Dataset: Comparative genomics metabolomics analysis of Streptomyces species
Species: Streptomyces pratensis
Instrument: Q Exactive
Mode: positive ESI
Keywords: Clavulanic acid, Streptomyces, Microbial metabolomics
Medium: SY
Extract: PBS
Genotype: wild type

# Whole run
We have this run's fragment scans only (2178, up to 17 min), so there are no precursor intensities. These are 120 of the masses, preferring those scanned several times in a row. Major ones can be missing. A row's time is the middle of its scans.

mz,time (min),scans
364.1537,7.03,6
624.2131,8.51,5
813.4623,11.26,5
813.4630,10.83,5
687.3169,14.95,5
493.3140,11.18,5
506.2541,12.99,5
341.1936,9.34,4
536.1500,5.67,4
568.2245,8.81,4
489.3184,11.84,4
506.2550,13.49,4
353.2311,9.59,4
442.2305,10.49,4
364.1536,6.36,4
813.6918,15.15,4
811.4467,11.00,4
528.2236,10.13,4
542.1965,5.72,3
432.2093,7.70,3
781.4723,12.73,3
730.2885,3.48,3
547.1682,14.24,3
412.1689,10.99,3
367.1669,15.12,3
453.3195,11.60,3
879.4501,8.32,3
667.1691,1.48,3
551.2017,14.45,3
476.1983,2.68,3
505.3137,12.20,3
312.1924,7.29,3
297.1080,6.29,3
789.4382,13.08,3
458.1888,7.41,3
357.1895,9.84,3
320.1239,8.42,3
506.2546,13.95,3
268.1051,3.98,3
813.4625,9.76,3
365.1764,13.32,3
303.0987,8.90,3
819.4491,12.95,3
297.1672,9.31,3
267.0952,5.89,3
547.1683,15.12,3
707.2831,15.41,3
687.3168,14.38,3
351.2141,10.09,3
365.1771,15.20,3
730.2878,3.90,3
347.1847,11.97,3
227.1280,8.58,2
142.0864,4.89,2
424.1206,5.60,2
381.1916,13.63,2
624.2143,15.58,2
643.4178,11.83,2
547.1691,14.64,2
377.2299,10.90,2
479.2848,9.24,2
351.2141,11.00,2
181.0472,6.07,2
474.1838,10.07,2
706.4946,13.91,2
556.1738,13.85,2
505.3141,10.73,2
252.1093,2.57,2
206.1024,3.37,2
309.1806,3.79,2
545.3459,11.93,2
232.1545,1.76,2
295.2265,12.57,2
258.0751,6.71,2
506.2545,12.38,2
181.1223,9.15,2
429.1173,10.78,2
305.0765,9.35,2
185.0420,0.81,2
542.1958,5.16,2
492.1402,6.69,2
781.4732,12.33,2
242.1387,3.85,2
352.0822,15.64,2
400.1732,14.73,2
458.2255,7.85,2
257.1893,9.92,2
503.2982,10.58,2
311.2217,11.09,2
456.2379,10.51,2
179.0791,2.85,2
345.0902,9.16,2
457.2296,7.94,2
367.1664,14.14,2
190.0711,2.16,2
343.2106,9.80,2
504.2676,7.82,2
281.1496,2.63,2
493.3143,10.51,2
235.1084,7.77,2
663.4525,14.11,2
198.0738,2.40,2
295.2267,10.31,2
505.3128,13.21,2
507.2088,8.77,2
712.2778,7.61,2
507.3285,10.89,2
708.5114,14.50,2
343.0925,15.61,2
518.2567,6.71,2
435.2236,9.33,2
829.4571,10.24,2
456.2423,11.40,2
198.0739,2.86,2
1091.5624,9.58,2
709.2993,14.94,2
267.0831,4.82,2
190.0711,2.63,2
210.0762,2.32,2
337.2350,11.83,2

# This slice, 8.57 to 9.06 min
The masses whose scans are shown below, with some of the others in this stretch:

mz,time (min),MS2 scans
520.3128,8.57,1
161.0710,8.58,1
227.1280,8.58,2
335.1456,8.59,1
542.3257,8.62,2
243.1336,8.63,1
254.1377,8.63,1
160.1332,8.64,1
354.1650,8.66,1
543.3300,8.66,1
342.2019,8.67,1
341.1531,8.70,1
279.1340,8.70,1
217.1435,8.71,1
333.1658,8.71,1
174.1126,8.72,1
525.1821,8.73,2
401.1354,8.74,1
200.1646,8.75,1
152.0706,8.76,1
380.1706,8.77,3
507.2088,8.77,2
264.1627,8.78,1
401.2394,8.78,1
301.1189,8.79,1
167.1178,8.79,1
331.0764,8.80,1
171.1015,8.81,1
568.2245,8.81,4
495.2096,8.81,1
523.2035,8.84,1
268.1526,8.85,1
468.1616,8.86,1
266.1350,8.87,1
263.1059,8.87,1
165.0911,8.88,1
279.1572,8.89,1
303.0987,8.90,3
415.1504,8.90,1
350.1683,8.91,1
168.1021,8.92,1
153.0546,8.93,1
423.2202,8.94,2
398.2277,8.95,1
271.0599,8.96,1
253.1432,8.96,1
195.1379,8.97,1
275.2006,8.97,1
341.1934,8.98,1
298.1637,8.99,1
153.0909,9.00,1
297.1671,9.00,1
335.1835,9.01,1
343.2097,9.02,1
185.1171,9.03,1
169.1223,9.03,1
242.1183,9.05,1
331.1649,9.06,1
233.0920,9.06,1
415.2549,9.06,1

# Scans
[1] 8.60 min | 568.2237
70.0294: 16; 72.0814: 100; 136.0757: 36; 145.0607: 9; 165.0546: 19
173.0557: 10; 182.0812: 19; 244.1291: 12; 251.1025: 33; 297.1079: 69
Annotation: Ion C24H34N5O11+, likely [M+H]+ of C24H33N5O11; structure open.

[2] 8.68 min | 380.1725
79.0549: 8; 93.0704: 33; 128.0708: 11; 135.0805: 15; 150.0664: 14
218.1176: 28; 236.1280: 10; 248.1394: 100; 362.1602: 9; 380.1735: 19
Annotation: Small ions: 135.0805 C9H11O+, 128.0708 C6H10NO2+, 93.0704 C7H9+, 79.0549 C6H7+. No confident formula. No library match.

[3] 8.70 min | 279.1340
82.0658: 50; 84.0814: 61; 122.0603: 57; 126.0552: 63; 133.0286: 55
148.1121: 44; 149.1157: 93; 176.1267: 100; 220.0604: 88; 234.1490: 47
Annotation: Precursor loses C3H9N to 220.0604. Small ions: 148.1121 C10H14N+, 126.0552 C6H8NO2+, 122.0603 C7H8NO+, 84.0814 C5H10N+, 82.0658 C5H8N+. Commonly read as 84.0814 (lysine or pipecolate immonium), though other structures fit. No confident formula. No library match.

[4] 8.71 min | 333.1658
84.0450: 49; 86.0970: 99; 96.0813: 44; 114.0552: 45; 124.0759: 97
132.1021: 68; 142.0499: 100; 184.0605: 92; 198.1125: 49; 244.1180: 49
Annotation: Ion C14H25N2O7+, likely [M+H]+ of C14H24N2O7; structure open. Likely class: Carboxylic acids and derivatives.

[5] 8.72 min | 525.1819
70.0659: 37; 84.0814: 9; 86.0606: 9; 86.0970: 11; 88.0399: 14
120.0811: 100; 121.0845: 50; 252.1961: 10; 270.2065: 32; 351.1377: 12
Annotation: Small ions: 120.0811 C8H10N+, 88.0399 C3H6NO2+, 86.0970 C5H12N+, 86.0606 C4H8NO+, 84.0814 C5H10N+. Commonly read as 120.0811 (phenylalanine immonium), though other structures fit. No confident formula. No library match.

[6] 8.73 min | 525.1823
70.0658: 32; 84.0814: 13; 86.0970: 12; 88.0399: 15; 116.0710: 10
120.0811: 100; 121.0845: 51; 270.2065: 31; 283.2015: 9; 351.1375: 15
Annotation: Small ions: 120.0811 C8H10N+, 88.0399 C3H6NO2+, 86.0970 C5H12N+, 84.0814 C5H10N+, 70.0658 C4H8N+. Commonly read as 120.0811 (phenylalanine immonium), 70.0658 (proline immonium), though other structures fit. No confident formula. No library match.

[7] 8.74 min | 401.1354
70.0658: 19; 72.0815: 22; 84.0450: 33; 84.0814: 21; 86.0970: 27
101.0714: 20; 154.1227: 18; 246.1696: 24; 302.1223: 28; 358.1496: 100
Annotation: Small ions: 101.0714 C4H9N2O+, 86.0970 C5H12N+, 84.0814 C5H10N+, 84.0450 C4H6NO+, 72.0815 C4H10N+. Commonly read as 86.0970 (leucine or isoleucine immonium), 84.0814 (lysine or pipecolate immonium), 84.0450 (glutamate or glutamine fragment), though other structures fit. No confident formula. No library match.

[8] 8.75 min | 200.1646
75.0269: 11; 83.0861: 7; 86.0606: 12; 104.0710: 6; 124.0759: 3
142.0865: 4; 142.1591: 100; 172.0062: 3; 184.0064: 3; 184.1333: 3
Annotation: The ion is C11H22NO2+.

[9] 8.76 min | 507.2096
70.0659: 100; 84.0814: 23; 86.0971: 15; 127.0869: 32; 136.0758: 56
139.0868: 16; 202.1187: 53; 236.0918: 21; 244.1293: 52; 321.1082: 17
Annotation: Ion C23H31N4O9+, likely [M+H]+ of C23H30N4O9; structure open.

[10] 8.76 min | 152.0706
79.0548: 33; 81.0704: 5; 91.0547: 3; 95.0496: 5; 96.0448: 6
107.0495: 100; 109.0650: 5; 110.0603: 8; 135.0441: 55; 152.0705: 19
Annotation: The ion is C8H10NO2+.

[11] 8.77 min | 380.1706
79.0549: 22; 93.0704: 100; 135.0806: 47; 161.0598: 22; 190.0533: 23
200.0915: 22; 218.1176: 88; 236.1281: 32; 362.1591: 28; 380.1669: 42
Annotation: Peaks explained: 218.1176 C13H16NO2+, 93.0704 C7H9+. Ion C19H26NO7+, likely [M+H]+ of C19H25NO7; structure open.

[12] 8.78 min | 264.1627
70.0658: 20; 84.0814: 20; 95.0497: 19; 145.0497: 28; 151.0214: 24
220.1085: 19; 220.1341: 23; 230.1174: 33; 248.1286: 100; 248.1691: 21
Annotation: Small ions: 84.0814 C5H10N+, 70.0658 C4H8N+. Commonly read as 84.0814 (lysine or pipecolate immonium), 70.0658 (proline immonium), though other structures fit. No confident formula. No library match.

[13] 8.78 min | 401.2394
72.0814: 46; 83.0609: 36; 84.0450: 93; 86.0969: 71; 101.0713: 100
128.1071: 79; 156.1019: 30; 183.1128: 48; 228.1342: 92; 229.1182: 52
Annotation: The ion is C18H33N4O6+. Likely class: Carboxylic acids and derivatives.

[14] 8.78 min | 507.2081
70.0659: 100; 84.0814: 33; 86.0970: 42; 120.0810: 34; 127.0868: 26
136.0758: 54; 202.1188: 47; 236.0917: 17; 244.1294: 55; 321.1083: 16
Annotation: Ion C23H31N4O9+, likely [M+H]+ of C23H30N4O9; structure open.

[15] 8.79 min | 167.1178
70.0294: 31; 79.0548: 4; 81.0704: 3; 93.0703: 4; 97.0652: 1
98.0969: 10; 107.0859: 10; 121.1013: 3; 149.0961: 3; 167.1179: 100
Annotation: Ion C9H15N2O+, likely [M+H]+ of C9H14N2O; structure open.
Possible structures for C9H14N2O [M+H]+ (probability):
2-pentyl-1H-pyrimidin-6-one, CCCCCc1nccc(=O)[nH]1, p=0.15
2-(3-methylbutyl)-1H-pyrimidin-6-one, CC(C)CCc1nccc(=O)[nH]1, p=0.05
not listed, p=0.80

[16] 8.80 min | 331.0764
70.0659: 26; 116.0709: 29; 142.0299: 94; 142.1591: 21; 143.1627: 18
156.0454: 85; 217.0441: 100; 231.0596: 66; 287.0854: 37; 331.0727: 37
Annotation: Small ions: 116.0709 C5H10NO2+. No confident formula. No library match.

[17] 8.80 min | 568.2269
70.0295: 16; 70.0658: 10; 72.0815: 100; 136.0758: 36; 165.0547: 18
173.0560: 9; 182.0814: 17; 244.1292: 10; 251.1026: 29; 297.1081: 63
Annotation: Fragments: 297.1081 C13H17N2O6+, 72.0815 C4H10N+. Ion C24H34N5O11+, likely [M+H]+ of C24H33N5O11; structure open.

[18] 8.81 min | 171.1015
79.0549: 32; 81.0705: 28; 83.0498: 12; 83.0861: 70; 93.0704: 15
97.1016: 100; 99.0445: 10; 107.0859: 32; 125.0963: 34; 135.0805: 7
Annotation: The ion is C9H15O3+.

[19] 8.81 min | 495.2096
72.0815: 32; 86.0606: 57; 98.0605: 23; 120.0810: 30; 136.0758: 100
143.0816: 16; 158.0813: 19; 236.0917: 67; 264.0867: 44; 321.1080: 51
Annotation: Ion C22H31N4O9+, likely [M+H]+ of C22H30N4O9; structure open.

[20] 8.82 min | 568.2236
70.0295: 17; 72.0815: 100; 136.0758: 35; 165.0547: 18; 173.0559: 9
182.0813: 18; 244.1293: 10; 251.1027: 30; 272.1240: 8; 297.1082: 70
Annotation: Ion C24H34N5O11+, likely [M+H]+ of C24H33N5O11; structure open.

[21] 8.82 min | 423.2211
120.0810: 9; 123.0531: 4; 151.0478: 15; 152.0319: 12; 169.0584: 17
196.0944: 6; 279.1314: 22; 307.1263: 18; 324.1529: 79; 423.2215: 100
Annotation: The ion is C18H32N4NaO6+.

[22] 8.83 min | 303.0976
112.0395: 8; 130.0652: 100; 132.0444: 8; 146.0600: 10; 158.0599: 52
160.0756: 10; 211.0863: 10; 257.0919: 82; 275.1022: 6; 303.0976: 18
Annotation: Ion C15H15N2O5+, likely [M+H]+ of C15H14N2O5; structure open.

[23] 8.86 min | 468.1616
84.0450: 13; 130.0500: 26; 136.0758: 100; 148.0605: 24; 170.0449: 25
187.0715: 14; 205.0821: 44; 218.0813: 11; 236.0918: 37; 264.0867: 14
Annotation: Ion C20H26N3O10+, likely [M+H]+ of C20H25N3O10; structure open.

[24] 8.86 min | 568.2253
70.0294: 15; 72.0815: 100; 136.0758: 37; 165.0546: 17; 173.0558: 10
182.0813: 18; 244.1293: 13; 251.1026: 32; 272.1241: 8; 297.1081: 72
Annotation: Fragments: 297.1081 C13H17N2O6+, 136.0758 C8H10NO+, 72.0815 C4H10N+. Ion C24H34N5O11+, likely [M+H]+ of C24H33N5O11; structure open.

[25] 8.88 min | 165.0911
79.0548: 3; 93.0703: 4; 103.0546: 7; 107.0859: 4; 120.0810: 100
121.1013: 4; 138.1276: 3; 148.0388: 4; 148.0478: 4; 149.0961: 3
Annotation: Small ions: 120.0810 C8H10N+, 103.0546 C8H7+. Commonly read as 120.0810 (phenylalanine immonium), though other structures fit. No confident formula. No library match.

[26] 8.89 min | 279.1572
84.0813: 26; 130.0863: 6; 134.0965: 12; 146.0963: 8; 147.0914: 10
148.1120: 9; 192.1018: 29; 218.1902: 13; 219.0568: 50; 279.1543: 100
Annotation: Small ions: 148.1120 C10H14N+, 147.0914 C9H11N2+, 146.0963 C10H12N+, 134.0965 C9H12N+, 84.0813 C5H10N+. Commonly read as 84.0813 (lysine or pipecolate immonium), though other structures fit. No confident formula. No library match.

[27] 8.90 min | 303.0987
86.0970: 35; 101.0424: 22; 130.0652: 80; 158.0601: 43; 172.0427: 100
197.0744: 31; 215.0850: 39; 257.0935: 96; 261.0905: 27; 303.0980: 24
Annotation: Precursor loses CH2O2 to 257.0935. Tentative composition C15H15N2O5+. This scan alone may not settle the call.

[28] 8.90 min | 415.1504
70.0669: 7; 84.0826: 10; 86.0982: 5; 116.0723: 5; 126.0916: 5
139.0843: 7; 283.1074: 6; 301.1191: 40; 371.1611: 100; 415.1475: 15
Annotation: Precursor loses CO2 to 371.1611. The ion is C21H23N2O7+. This scan alone may not settle the call.

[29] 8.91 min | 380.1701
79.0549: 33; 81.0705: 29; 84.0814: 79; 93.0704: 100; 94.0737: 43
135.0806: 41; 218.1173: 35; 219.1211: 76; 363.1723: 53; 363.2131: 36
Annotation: Precursor loses C6H10O5 to 218.1173. Tentative composition C19H26NO7+.

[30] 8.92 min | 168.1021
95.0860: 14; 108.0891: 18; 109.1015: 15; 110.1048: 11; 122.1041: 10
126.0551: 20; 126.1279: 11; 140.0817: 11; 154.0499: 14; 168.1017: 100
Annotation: Precursor loses C3H6 to 126.0551. Assigned product ions: 126.0551 C6H8NO2+, 109.1015 C8H13+, 95.0860 C7H11+. The ion is C9H14NO2+.

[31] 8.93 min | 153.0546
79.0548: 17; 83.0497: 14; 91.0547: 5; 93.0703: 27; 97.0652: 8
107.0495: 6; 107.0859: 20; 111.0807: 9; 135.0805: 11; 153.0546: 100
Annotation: Peaks explained: 97.0652 C6H9O+, 83.0497 C5H7O+, 79.0548 C6H7+. The ion is C8H9O3+.

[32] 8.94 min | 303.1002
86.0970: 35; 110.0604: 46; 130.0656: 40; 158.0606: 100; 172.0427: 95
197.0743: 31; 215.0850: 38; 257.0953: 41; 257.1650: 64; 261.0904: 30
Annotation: Precursor loses C2H2O to 261.0904, CH2O2 to 257.0953. Small ions: 130.0656 C9H8N+, 110.0604 C6H8NO+, 86.0970 C5H12N+. Commonly read as 130.0656 (indole methylene), 86.0970 (leucine or isoleucine immonium), though other structures fit. No confident formula. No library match.

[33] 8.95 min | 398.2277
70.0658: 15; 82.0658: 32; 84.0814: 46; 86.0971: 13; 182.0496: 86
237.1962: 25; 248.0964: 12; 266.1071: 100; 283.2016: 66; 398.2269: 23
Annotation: Small ions: 86.0971 C5H12N+, 84.0814 C5H10N+, 82.0658 C5H8N+, 70.0658 C4H8N+. Commonly read as 84.0814 (lysine or pipecolate immonium), though other structures fit. No confident formula. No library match.

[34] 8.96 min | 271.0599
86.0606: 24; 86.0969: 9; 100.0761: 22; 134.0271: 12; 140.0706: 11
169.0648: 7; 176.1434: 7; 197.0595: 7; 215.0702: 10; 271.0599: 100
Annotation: Precursor loses C2H2O3 to 197.0595. Small ions: 140.0706 C7H10NO2+, 100.0761 C5H10NO+, 86.0969 C5H12N+, 86.0606 C4H8NO+. Commonly read as 86.0969 (leucine or isoleucine immonium), though other structures fit. Formula candidates: C7H15N2O7S+ 0.13. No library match.

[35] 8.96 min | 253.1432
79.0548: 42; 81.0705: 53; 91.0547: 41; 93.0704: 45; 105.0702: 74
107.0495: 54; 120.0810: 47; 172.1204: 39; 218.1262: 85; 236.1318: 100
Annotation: Small ions: 120.0810 C8H10N+, 107.0495 C7H7O+, 105.0702 C8H9+, 93.0704 C7H9+, 81.0705 C6H9+. Commonly read as 120.0810 (phenylalanine immonium), though other structures fit. No confident formula. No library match.

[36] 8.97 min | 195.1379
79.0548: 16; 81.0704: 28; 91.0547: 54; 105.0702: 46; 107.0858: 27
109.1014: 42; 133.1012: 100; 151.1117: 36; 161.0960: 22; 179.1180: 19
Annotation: The ion is C12H19O2+.

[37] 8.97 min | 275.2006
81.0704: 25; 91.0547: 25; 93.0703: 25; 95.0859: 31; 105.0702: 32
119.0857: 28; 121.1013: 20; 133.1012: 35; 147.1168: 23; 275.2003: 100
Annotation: Fragment formulas: 133.1012 C10H13+, 105.0702 C8H9+, 95.0859 C7H11+. The ion is C18H27O2+. Likely class: Fatty Acyls.

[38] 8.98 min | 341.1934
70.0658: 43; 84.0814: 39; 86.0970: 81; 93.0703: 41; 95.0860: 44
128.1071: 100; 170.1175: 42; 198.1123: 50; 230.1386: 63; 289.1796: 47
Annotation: Small ions: 128.1071 C7H14NO+, 95.0860 C7H11+, 93.0703 C7H9+, 86.0970 C5H12N+, 70.0658 C4H8N+. Commonly read as 86.0970 (leucine or isoleucine immonium), 70.0658 (proline immonium), though other structures fit. No confident formula. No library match.

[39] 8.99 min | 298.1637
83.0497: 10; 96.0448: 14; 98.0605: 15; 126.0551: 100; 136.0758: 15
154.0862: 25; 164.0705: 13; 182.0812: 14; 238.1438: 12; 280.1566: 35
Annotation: Precursor loses C2H4O2 to 238.1438. Small ions: 154.0862 C8H12NO2+, 136.0758 C8H10NO+, 126.0551 C6H8NO2+, 98.0605 C5H8NO+, 96.0448 C5H6NO+. Commonly read as 136.0758 (tyrosine immonium), though other structures fit. No confident formula. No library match.

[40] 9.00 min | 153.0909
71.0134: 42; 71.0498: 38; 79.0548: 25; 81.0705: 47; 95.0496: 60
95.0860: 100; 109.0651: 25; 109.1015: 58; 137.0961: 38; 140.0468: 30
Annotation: The ion is C9H13O2+.
Possible structures (probability):
Cc1ccc(C(C)CC=O)o1 as [M+H]+, p=0.05
4-methoxy-2-propyl-2,3-dihydropyran-6-one, CCCC1CC(OC)=CC(=O)O1 as [M+H-H2O]+, p=0.04
4-hydroxybut-2-enyl 2-methylbut-2-enoate, CC=C(C)C(=O)OCC=CCO as [M+H-H2O]+, p=0.04
not listed, p=0.87

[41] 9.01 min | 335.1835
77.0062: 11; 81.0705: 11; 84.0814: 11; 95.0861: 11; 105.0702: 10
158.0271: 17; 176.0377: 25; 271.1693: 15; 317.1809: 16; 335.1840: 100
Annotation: Small ions: 105.0702 C8H9+, 95.0861 C7H11+, 84.0814 C5H10N+, 81.0705 C6H9+. Commonly read as 84.0814 (lysine or pipecolate immonium), though other structures fit. No confident formula. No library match.

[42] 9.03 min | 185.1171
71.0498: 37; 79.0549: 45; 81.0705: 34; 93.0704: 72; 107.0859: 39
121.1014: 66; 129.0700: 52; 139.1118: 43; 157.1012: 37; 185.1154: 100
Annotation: Formula only (level 4): ion C10H17O3+; adduct uncertain.

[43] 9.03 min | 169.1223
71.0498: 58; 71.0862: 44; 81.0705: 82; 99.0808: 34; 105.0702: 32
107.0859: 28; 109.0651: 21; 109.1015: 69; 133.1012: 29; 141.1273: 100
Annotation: Fragments: 141.1273 C9H17O+, 109.1015 C8H13+, 81.0705 C6H9+. The ion is C10H17O2+.

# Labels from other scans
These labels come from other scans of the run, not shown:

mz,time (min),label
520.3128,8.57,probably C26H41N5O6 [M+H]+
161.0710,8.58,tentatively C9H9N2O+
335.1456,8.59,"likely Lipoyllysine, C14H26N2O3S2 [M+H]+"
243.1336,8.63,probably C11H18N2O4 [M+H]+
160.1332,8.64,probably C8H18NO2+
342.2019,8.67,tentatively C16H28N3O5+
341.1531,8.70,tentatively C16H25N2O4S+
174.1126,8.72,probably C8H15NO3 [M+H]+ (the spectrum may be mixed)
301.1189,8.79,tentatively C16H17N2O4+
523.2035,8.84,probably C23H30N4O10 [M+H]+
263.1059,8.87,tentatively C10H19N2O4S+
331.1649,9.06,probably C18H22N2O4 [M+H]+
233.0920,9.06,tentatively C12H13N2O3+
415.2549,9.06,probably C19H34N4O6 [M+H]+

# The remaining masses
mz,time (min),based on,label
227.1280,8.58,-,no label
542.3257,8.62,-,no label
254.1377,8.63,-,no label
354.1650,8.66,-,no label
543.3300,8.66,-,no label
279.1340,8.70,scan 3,no label
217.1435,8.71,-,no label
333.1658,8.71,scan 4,probably C14H24N2O7 [M+H]+
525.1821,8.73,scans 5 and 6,no label
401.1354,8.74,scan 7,no label
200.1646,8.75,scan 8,C11H22NO2+
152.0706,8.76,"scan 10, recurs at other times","C8H10NO2+ (perhaps background, or a peak's tail)"
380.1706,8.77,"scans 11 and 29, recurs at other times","probably C19H25NO7 [M+H]+ (perhaps background, or a peak's tail)"
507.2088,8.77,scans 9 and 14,probably C23H30N4O9 [M+H]+
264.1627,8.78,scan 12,no label
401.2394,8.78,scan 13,C18H33N4O6+
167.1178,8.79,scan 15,probably C9H14N2O [M+H]+
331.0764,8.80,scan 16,no label
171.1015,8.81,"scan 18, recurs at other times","C9H15O3+ (perhaps background, or a peak's tail)"
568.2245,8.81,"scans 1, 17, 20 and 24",probably C24H33N5O11 [M+H]+
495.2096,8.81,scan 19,probably C22H30N4O9 [M+H]+
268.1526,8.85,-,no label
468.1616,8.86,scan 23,probably C20H25N3O10 [M+H]+
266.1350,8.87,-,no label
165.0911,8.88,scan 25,no label
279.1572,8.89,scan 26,no label
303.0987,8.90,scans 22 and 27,probably C15H14N2O5 [M+H]+
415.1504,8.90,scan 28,probably C21H23N2O7+
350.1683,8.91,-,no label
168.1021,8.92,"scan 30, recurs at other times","probably C9H14NO2+ (perhaps background, or a peak's tail)"
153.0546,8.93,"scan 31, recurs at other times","C8H9O3+ (perhaps background, or a peak's tail)"
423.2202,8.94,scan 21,C18H32N4NaO6+
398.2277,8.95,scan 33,no label
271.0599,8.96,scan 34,no label
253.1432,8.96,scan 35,no label
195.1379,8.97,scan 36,C12H19O2+
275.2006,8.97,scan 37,C18H27O2+
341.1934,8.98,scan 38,no label
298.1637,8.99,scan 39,no label
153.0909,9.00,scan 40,C9H13O2+
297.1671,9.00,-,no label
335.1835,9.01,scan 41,no label
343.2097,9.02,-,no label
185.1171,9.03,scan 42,C10H17O3+
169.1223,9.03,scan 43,C10H17O2+
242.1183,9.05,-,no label